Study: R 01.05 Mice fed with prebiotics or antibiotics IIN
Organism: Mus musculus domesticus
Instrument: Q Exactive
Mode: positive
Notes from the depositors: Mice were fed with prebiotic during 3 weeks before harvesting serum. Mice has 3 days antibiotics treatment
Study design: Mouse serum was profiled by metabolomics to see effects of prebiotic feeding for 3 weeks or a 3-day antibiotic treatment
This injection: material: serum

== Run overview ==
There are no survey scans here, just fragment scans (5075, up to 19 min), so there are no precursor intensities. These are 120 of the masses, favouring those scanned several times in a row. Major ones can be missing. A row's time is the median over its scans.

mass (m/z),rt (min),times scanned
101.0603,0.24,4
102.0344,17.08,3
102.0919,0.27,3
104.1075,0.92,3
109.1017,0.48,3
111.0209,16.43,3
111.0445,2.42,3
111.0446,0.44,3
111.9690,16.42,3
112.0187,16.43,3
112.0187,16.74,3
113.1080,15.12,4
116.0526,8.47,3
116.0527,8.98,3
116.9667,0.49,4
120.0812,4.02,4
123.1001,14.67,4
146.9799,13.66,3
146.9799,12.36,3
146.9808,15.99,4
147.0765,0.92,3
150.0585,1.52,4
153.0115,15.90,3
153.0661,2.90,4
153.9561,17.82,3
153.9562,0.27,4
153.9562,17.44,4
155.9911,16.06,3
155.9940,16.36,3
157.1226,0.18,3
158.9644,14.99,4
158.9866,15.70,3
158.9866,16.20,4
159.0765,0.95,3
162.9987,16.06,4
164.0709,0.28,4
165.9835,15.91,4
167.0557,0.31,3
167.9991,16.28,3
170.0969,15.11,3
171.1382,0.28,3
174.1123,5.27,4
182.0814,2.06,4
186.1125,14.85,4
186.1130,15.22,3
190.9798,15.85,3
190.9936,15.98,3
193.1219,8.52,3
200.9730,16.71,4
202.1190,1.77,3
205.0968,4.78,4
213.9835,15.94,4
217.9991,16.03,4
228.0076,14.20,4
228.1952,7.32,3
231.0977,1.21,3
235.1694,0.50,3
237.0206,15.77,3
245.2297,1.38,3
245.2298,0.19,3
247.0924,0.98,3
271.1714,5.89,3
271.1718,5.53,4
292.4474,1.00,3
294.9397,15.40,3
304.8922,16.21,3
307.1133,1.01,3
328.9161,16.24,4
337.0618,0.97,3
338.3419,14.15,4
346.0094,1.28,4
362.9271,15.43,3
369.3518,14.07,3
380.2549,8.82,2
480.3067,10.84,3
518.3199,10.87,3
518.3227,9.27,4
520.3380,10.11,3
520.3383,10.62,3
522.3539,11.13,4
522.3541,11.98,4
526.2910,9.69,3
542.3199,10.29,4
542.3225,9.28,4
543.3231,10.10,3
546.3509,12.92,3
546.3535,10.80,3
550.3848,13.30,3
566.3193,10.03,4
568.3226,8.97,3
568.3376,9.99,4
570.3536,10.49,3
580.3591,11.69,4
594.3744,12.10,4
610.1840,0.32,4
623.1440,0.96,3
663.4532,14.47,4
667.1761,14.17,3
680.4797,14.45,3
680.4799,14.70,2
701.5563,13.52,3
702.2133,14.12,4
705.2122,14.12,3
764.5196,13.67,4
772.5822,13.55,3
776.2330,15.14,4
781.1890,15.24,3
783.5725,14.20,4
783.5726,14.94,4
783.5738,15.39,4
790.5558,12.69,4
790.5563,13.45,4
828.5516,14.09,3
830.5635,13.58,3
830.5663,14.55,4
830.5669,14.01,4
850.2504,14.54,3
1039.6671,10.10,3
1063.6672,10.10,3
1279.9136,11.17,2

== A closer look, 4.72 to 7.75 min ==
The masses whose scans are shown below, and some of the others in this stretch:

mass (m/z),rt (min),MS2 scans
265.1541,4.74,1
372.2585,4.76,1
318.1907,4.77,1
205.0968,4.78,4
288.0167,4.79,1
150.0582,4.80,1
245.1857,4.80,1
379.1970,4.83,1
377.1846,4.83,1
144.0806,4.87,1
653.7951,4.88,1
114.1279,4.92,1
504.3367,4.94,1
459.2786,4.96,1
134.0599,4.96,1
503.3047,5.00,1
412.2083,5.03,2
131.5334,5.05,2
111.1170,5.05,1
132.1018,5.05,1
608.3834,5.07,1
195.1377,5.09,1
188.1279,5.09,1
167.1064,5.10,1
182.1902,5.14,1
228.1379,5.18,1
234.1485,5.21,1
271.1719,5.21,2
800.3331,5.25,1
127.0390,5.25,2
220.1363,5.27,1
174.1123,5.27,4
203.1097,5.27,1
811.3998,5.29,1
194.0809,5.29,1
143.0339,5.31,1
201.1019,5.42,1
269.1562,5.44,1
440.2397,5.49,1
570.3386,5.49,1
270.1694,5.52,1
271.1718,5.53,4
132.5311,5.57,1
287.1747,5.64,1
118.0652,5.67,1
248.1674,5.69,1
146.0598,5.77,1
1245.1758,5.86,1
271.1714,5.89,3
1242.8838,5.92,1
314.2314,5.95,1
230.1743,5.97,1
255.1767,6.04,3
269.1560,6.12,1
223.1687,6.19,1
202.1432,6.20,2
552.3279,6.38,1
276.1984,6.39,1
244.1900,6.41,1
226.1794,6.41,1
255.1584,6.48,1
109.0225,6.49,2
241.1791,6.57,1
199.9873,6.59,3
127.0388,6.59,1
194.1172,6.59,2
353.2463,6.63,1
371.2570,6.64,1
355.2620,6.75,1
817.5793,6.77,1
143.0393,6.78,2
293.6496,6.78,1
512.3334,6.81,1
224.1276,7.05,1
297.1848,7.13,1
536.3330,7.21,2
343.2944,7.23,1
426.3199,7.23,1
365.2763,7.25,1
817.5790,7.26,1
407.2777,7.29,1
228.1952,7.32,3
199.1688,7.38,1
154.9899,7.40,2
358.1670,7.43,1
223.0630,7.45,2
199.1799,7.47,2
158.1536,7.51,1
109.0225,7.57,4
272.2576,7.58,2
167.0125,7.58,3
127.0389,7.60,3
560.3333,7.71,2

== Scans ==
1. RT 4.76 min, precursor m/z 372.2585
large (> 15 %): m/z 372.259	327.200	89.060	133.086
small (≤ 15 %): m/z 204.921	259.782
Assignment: Likely formula C16H34O8 ([M+NH4]+, ion C16H38NO8+).
Assigned peaks: 89.060 C4H9O2+; 133.086 C6H13O3+; 327.200 C14H31O8+ (loss of C2H7N); 372.259 C16H38NO8+ (precursor)
Structure candidates for C16H34O8 [M+NH4]+, most likely first: CCOCCOCCOCCOCCOCCOCCOCCO, p=48%; none of these, p=52%

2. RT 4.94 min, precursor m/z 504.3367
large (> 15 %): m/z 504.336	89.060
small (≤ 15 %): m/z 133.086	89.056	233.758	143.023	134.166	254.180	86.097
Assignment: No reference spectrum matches. No formula scored well. By mass alone: 89.060 C4H9O2+, 86.097 C5H12N+. Commonly read as 89.060 (polyethylene glycol unit), though other structures fit.

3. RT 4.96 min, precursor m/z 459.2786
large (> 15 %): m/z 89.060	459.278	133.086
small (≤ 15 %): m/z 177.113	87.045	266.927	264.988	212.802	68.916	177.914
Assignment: Likely decaethylene glycol, OCCOCCOCCOCCOCCOCCOCCOCCOCCOCCO (C20H42O11, [M+H]+).
Assigned peaks: 87.045 C4H7O2+; 89.060 C4H9O2+; 133.086 C6H13O3+; 177.113 C8H17O4+; 459.278 C20H43O11+ (precursor)
Structure candidates for C20H42O11 [M+H]+, most likely first: decaethylene glycol, OCCOCCOCCOCCOCCOCCOCCOCCOCCOCCO, p=89%; none of these, p=11%

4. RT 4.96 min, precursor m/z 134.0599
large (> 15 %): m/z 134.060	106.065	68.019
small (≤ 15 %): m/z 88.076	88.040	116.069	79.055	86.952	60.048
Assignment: Likely formula C8H7NO ([M+H]+, ion C8H8NO+).

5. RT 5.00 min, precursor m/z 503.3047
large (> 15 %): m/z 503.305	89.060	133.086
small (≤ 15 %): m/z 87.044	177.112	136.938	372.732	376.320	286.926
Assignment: Likely undecaethylene glycol, OCCOCCOCCOCCOCCOCCOCCOCCOCCOCCOCCO (C22H46O12, [M+H]+).
Assigned peaks: 87.044 C4H7O2+; 89.060 C4H9O2+; 133.086 C6H13O3+; 177.112 C8H17O4+; 503.305 C22H47O12+ (precursor)
Structure candidates for C22H46O12 [M+H]+, most likely first: undecaethylene glycol, OCCOCCOCCOCCOCCOCCOCCOCCOCCOCCOCCO, p=85%; none of these, p=15%

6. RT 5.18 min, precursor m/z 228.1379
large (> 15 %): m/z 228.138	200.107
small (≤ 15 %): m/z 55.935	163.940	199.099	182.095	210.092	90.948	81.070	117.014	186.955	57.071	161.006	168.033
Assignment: Likely formula C15H17NO ([M+H]+, ion C15H18NO+).

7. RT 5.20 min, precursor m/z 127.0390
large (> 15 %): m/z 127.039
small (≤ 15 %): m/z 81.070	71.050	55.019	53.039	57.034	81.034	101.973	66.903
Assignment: Ion formula C6H7O3+; adduct and structure open. Class: Pyrans.
Assigned peaks: 53.039 C4H5+ (loss of C2H2O3); 55.019 C3H3O+ (loss of C3H4O2); 57.034 C3H5O+ (loss of C3H2O2); 71.050 C4H7O+ (loss of C2O2); 81.034 C5H5O+ (loss of CH2O2); 127.039 C6H7O3+ (precursor)

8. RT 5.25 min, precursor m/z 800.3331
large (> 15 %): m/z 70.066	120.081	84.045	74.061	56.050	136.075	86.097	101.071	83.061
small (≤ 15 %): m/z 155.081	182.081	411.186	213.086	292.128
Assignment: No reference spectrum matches. No formula scored well. By mass alone: 120.081 C8H10N+, 101.071 C4H9N2O+, 86.097 C5H12N+, 84.045 C4H6NO+, 83.061 C4H7N2+, 74.061 C3H8NO+, 70.066 C4H8N+, 56.050 C3H6N+. Commonly read as 120.081 (phenylalanine immonium), 84.045 (glutamate or glutamine fragment), 70.066 (proline immonium), though other structures fit.

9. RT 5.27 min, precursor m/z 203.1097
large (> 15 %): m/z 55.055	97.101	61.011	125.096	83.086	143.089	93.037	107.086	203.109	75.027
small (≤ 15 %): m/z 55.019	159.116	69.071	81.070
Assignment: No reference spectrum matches. No formula scored well. Losses from the precursor: C2H4O2 to 143.089. By mass alone: 97.101 C7H13+, 83.086 C6H11+, 81.070 C6H9+, 69.071 C5H9+, 55.055 C4H7+, 55.019 C3H3O+.

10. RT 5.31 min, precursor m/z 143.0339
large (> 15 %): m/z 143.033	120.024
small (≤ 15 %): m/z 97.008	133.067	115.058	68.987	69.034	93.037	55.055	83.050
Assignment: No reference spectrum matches. No formula scored well. Losses from the precursor: C2H2O3 to 69.034. By mass alone: 83.050 C5H7O+, 69.034 C4H5O+, 55.055 C4H7+.

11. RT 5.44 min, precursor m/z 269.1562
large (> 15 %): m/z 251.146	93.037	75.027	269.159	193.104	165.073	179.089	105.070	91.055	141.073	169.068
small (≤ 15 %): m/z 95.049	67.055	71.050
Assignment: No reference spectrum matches. Tentative formulas, best first: C15H25O2S+, score 0.50. Under C15H25O2S+: fragments: 251.146 C15H23OS+, 193.104 C12H17S+, 179.089 C11H15S+, 169.068 C9H13OS+, 165.073 C10H13S+, 141.073 C8H13S+, 105.070 C8H9+, 95.049 C6H7O+, 93.037 C3H9OS+, 91.055 C7H7+, 75.027 C3H7S+, 71.050 C4H7O+, 67.055 C5H7+. Losses from the precursor: H2O to 251.146.

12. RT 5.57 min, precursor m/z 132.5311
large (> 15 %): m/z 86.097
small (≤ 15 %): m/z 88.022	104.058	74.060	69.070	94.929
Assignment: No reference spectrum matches. No formula scored well.

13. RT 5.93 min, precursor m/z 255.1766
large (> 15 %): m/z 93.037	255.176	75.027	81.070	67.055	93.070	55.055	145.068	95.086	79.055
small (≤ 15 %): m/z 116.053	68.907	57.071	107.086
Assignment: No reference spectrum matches. Tentative formulas, best first: C15H27OS+, score 0.38. By mass alone: 107.086 C8H11+, 95.086 C7H11+, 93.070 C7H9+, 81.070 C6H9+, 79.055 C6H7+, 67.055 C5H7+, 57.071 C4H9+, 55.055 C4H7+.

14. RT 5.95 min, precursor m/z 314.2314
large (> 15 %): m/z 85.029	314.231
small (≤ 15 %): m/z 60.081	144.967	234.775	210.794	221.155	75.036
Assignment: Ion formula probably C17H32NO4+.
Assigned peaks: 60.081 C3H10N+; 85.029 C4H5O2+; 314.231 C17H32NO4+ (precursor)

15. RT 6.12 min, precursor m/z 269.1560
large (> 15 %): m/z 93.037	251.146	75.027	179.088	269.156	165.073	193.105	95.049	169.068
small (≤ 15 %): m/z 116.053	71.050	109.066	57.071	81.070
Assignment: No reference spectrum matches. Tentative formulas, best first: C15H25O2S+, score 0.55. Under C15H25O2S+: peaks explained: 251.146 C15H23OS+, 193.105 C12H17S+, 179.088 C11H15S+, 169.068 C9H13OS+, 165.073 C10H13S+, 109.066 C7H9O+, 95.049 C6H7O+, 93.037 C3H9OS+, 81.070 C6H9+, 75.027 C3H7S+, 71.050 C4H7O+, 57.071 C4H9+. Losses from the precursor: H2O to 251.146.

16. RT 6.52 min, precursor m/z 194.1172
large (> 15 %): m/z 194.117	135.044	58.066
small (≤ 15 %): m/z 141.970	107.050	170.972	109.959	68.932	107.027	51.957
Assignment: [M]+ of C11H16NO2; best candidate, uncertain: (4-carboxyphenyl)methyl-trimethylazanium, C[N+](C)(C)Cc1ccc(C(=O)O)cc1.
Assigned peaks: 58.066 C3H8N+; 107.050 C7H7O+ (loss of C4H9NO); 135.044 C8H7O2+ (loss of C3H9N); 194.117 C11H16NO2+ (precursor)
Structure candidates for C11H16NO2 [M]+, most likely first: (4-carboxyphenyl)methyl-trimethylazanium, C[N+](C)(C)Cc1ccc(C(=O)O)cc1, p=56%; (3-carboxyphenyl)methyl-trimethylazanium, C[N+](C)(C)Cc1cccc(C(=O)O)c1, p=6%; none of these, p=38%

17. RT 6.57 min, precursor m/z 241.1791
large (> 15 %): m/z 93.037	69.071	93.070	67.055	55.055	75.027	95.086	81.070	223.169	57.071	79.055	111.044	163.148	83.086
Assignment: Ion formula C14H25O3+; adduct and structure open.
Assigned peaks: 55.055 C4H7+; 57.071 C4H9+; 67.055 C5H7+; 69.071 C5H9+; 79.055 C6H7+; 81.070 C6H9+; 83.086 C6H11+; 93.070 C7H9+; 95.086 C7H11+; 111.044 C6H7O2+; 163.148 C12H19+ (loss of C2H6O3); 223.169 C14H23O2+ (loss of H2O)

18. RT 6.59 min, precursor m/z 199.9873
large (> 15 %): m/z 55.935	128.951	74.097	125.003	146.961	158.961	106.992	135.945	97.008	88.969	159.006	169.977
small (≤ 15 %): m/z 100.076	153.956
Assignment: Likely inorganic or metal-containing ion.

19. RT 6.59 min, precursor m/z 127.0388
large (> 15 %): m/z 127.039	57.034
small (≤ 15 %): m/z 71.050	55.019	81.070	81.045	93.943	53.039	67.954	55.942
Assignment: Ion formula probably C6H7O3+.
Assigned peaks: 53.039 C4H5+ (loss of C2H2O3); 55.019 C3H3O+ (loss of C3H4O2); 57.034 C3H5O+ (loss of C3H2O2); 71.050 C4H7O+ (loss of C2O2); 127.039 C6H7O3+ (precursor)

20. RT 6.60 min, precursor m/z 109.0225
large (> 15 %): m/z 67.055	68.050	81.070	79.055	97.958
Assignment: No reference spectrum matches. No formula scored well.

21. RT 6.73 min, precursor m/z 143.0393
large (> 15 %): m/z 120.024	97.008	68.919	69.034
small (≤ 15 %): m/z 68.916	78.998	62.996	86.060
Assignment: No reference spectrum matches. No formula scored well. By mass alone: 69.034 C4H5O+.

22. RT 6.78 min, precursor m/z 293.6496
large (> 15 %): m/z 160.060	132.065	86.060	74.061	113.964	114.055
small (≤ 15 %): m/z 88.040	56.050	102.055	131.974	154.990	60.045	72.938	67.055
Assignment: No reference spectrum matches. No formula scored well. By mass alone: 88.040 C3H6NO2+, 86.060 C4H8NO+, 74.061 C3H8NO+, 67.055 C5H7+, 60.045 C2H6NO+, 56.050 C3H6N+.

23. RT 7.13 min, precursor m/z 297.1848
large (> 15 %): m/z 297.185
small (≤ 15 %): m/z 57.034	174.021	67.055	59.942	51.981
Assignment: Ion formula probably C20H25O2+.

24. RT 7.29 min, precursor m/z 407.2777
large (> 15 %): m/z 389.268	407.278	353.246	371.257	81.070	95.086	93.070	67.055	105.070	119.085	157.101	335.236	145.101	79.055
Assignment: Likely formula C24H38O5 ([M+H]+, ion C24H39O5+). Class: Steroids and steroid derivatives.
Assigned peaks: 67.055 C5H7+; 79.055 C6H7+; 81.070 C6H9+; 93.070 C7H9+; 95.086 C7H11+; 105.070 C8H9+; 119.085 C9H11+; 145.101 C11H13+; 157.101 C12H13+; 335.236 C24H31O+; 353.246 C24H33O2+ (loss of 3 H2O); 371.257 C24H35O3+ (loss of 2 H2O); 389.268 C24H37O4+ (loss of H2O); 407.278 C24H39O5+ (precursor)
Structure candidates for C24H38O5 [M+H]+, most likely first: CC(CCC(=O)O)C1CCC2C3C(=O)C(O)C4CC(O)CCC4(C)C3CCC12C, p=5%; 3alpha,12beta-Dihydroxy-11-oxo-5beta-cholan-24-oic Acid, CC(CCC(=O)O)C1CCC2C3CCC4CC(O)CCC4(C)C3C(=O)C(O)C12C, p=4%; CC(CCC(=O)O)C1CCC2C3C(=O)CC4CC(O)CCC4(C)C3C(O)CC12C, p=3%; CC12CCC(O)CC1C(=O)CC1C2CCC2(C)C(C(CO)CCC(=O)O)CCC12 (in silico), p=3%; none of these, p=85%

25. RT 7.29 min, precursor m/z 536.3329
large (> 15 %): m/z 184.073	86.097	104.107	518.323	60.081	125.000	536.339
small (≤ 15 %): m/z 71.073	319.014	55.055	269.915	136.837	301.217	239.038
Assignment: A weak lead: LPC 18:2;O, C26H50NO8P, [M+H]+.
Assigned peaks: 60.081 C3H10N+; 86.097 C5H12N+; 104.107 C5H14NO+; 125.000 C2H6O4P+; 184.073 C5H15NO4P+; 518.323 C26H49NO7P+ (loss of H2O); 536.339 C26H51NO8P+ (precursor)

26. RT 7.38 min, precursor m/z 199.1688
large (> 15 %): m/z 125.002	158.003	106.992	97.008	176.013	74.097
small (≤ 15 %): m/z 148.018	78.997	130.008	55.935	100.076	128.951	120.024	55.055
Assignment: Ion formula probably C12H23O2+. This spectrum alone may not be enough to confirm it. Much of the strong signal is not assigned to this ion.

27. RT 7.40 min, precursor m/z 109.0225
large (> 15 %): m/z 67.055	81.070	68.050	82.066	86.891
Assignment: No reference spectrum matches. No formula scored well.

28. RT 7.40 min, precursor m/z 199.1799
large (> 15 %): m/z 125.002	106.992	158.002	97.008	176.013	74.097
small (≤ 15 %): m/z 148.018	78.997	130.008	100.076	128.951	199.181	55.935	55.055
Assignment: Ion formula probably C11H23N2O+. Much of the strong signal is not assigned to this ion.

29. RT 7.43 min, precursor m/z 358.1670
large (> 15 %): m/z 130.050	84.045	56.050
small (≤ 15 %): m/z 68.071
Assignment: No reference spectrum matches. Tentative formulas, best first: C17H28NO5S+, score 0.59. Under C17H28NO5S+: fragments: 130.050 C5H8NO3+, 84.045 C4H6NO+, 56.050 C3H6N+.

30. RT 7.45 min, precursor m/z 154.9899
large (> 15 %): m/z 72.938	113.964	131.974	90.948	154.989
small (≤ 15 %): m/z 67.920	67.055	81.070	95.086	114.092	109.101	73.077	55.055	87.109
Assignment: Likely inorganic or metal-containing ion.

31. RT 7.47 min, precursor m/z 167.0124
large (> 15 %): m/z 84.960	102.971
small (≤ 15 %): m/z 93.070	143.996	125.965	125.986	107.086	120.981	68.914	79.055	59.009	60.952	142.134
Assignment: Likely inorganic or metal-containing ion.

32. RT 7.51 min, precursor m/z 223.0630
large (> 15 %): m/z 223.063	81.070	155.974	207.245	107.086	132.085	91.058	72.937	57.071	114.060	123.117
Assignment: Likely inorganic or metal-containing ion. A better scan would help confirm this.

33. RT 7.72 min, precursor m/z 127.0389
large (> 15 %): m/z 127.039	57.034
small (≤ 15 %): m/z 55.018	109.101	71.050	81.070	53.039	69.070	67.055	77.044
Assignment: Ion formula probably C6H7O3+.
Assigned peaks: 53.039 C4H5+ (loss of C2H2O3); 55.018 C3H3O+ (loss of C3H4O2); 57.034 C3H5O+ (loss of C3H2O2); 71.050 C4H7O+ (loss of C2O2); 127.039 C6H7O3+ (precursor)

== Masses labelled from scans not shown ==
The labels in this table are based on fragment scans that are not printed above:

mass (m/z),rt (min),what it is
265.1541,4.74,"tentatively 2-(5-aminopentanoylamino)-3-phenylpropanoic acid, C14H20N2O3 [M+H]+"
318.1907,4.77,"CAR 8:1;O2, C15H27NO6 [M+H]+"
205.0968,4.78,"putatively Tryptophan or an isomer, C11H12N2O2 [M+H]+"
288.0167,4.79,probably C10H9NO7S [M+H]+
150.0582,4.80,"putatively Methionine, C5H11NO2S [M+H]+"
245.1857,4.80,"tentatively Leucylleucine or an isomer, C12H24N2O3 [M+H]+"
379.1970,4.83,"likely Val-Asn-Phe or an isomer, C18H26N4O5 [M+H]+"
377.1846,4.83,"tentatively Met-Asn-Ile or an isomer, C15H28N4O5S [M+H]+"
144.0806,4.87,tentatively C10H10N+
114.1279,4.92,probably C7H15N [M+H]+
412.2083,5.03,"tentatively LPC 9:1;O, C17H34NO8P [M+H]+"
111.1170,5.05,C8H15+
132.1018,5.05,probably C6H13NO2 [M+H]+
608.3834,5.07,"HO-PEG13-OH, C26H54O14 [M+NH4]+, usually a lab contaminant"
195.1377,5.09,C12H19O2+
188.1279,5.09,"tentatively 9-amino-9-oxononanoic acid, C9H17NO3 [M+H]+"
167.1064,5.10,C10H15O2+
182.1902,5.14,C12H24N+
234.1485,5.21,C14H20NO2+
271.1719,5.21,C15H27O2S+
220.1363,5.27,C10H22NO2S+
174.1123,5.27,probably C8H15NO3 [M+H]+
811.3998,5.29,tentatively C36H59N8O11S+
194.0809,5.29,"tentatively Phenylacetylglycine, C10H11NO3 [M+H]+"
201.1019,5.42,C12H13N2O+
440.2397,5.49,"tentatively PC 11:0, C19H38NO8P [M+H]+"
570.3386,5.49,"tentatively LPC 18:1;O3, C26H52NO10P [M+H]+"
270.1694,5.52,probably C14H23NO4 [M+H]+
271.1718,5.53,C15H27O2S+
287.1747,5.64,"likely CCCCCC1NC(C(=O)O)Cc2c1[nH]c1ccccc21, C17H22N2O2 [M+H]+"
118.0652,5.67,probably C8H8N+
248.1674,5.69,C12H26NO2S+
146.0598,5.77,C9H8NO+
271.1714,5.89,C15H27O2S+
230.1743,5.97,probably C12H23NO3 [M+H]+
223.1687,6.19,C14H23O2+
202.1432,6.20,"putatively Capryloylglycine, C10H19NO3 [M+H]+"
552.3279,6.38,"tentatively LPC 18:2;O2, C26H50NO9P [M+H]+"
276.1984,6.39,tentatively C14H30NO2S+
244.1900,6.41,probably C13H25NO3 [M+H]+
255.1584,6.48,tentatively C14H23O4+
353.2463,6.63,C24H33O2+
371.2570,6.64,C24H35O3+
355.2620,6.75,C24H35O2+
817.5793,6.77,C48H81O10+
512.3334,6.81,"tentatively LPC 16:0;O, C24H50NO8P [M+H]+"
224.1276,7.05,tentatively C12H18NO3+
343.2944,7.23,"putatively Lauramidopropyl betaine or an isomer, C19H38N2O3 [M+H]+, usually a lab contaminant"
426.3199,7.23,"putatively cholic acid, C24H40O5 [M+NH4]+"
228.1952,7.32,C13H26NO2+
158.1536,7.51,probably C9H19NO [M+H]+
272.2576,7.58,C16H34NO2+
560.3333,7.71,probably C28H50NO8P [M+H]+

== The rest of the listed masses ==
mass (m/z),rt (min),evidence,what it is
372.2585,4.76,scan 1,probably C16H34O8 [M+NH4]+
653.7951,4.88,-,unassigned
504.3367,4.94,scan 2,unassigned
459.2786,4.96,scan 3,"likely decaethylene glycol, C20H42O11 [M+H]+, usually a lab contaminant"
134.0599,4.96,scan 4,probably C8H7NO [M+H]+
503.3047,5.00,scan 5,"likely undecaethylene glycol, C22H46O12 [M+H]+, usually a lab contaminant"
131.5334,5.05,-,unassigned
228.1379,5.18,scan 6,probably C15H17NO [M+H]+
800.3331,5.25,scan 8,unassigned
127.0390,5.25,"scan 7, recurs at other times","C6H7O3+ (perhaps background, or a peak's tail)"
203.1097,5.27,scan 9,unassigned
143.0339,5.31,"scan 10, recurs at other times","unassigned (perhaps background, or a peak's tail)"
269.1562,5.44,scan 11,unassigned
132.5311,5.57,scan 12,unassigned
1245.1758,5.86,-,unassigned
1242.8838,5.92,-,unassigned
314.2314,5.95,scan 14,tentatively C17H32NO4+
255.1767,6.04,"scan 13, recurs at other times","unassigned (perhaps background, or a peak's tail)"
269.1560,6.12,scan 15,unassigned
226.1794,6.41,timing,probably [M+H-H2O]+ of the molecule that gives 244.1900 (C13H25NO3)
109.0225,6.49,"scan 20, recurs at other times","unassigned (perhaps background, or a peak's tail)"
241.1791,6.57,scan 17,C14H25O3+
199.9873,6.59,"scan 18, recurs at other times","probably an inorganic or metal-containing ion (perhaps background, or a peak's tail)"
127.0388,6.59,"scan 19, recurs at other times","tentatively C6H7O3+ (perhaps background, or a peak's tail)"
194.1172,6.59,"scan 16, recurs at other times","tentatively (4-carboxyphenyl)methyl-trimethylazanium, C11H16NO2 [M]+, usually a lab contaminant (perhaps background, or a peak's tail)"
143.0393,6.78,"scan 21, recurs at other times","unassigned (perhaps background, or a peak's tail)"
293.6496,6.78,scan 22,unassigned
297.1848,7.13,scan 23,tentatively C20H25O2+
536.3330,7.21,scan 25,"tentatively LPC 18:2;O, C26H50NO8P [M+H]+"
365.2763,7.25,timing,"probably [M+Na]+ of the molecule that gives 343.2944 (putatively Lauramidopropyl betaine or an isomer), usually a lab contaminant"
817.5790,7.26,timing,probably [2M+H]+ of the molecule that gives 426.3199 (putatively cholic acid)
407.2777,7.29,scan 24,probably C24H38O5 [M+H]+
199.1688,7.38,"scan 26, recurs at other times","tentatively C12H23O2+ (the spectrum may be mixed) (perhaps background, or a peak's tail)"
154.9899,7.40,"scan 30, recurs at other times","probably an inorganic or metal-containing ion (perhaps background, or a peak's tail)"
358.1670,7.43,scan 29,unassigned
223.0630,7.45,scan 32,probably an inorganic or metal-containing ion
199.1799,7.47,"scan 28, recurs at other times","tentatively C11H23N2O+ (the spectrum may be mixed) (perhaps background, or a peak's tail)"
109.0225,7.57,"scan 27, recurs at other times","unassigned (perhaps background, or a peak's tail)"
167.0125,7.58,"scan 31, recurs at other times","probably an inorganic or metal-containing ion (perhaps background, or a peak's tail)"
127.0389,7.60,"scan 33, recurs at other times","tentatively C6H7O3+ (perhaps background, or a peak's tail)"

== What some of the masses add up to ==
- At 6.41 min, 2 masses probably come from one molecule, C13H25NO3: 244.1900 [M+H]+ and 226.1794 [M+H-H2O]+.
- At 7.23 min, 2 masses probably come from one molecule, putatively Lauramidopropyl betaine or an isomer (C19H38N2O3), usually a lab contaminant: 343.2944 [M+H]+ and 365.2763 [M+Na]+.
- At 7.23 min, 2 masses probably come from one molecule, putatively cholic acid (C24H40O5): 426.3199 [M+NH4]+ and 817.5790 [2M+H]+.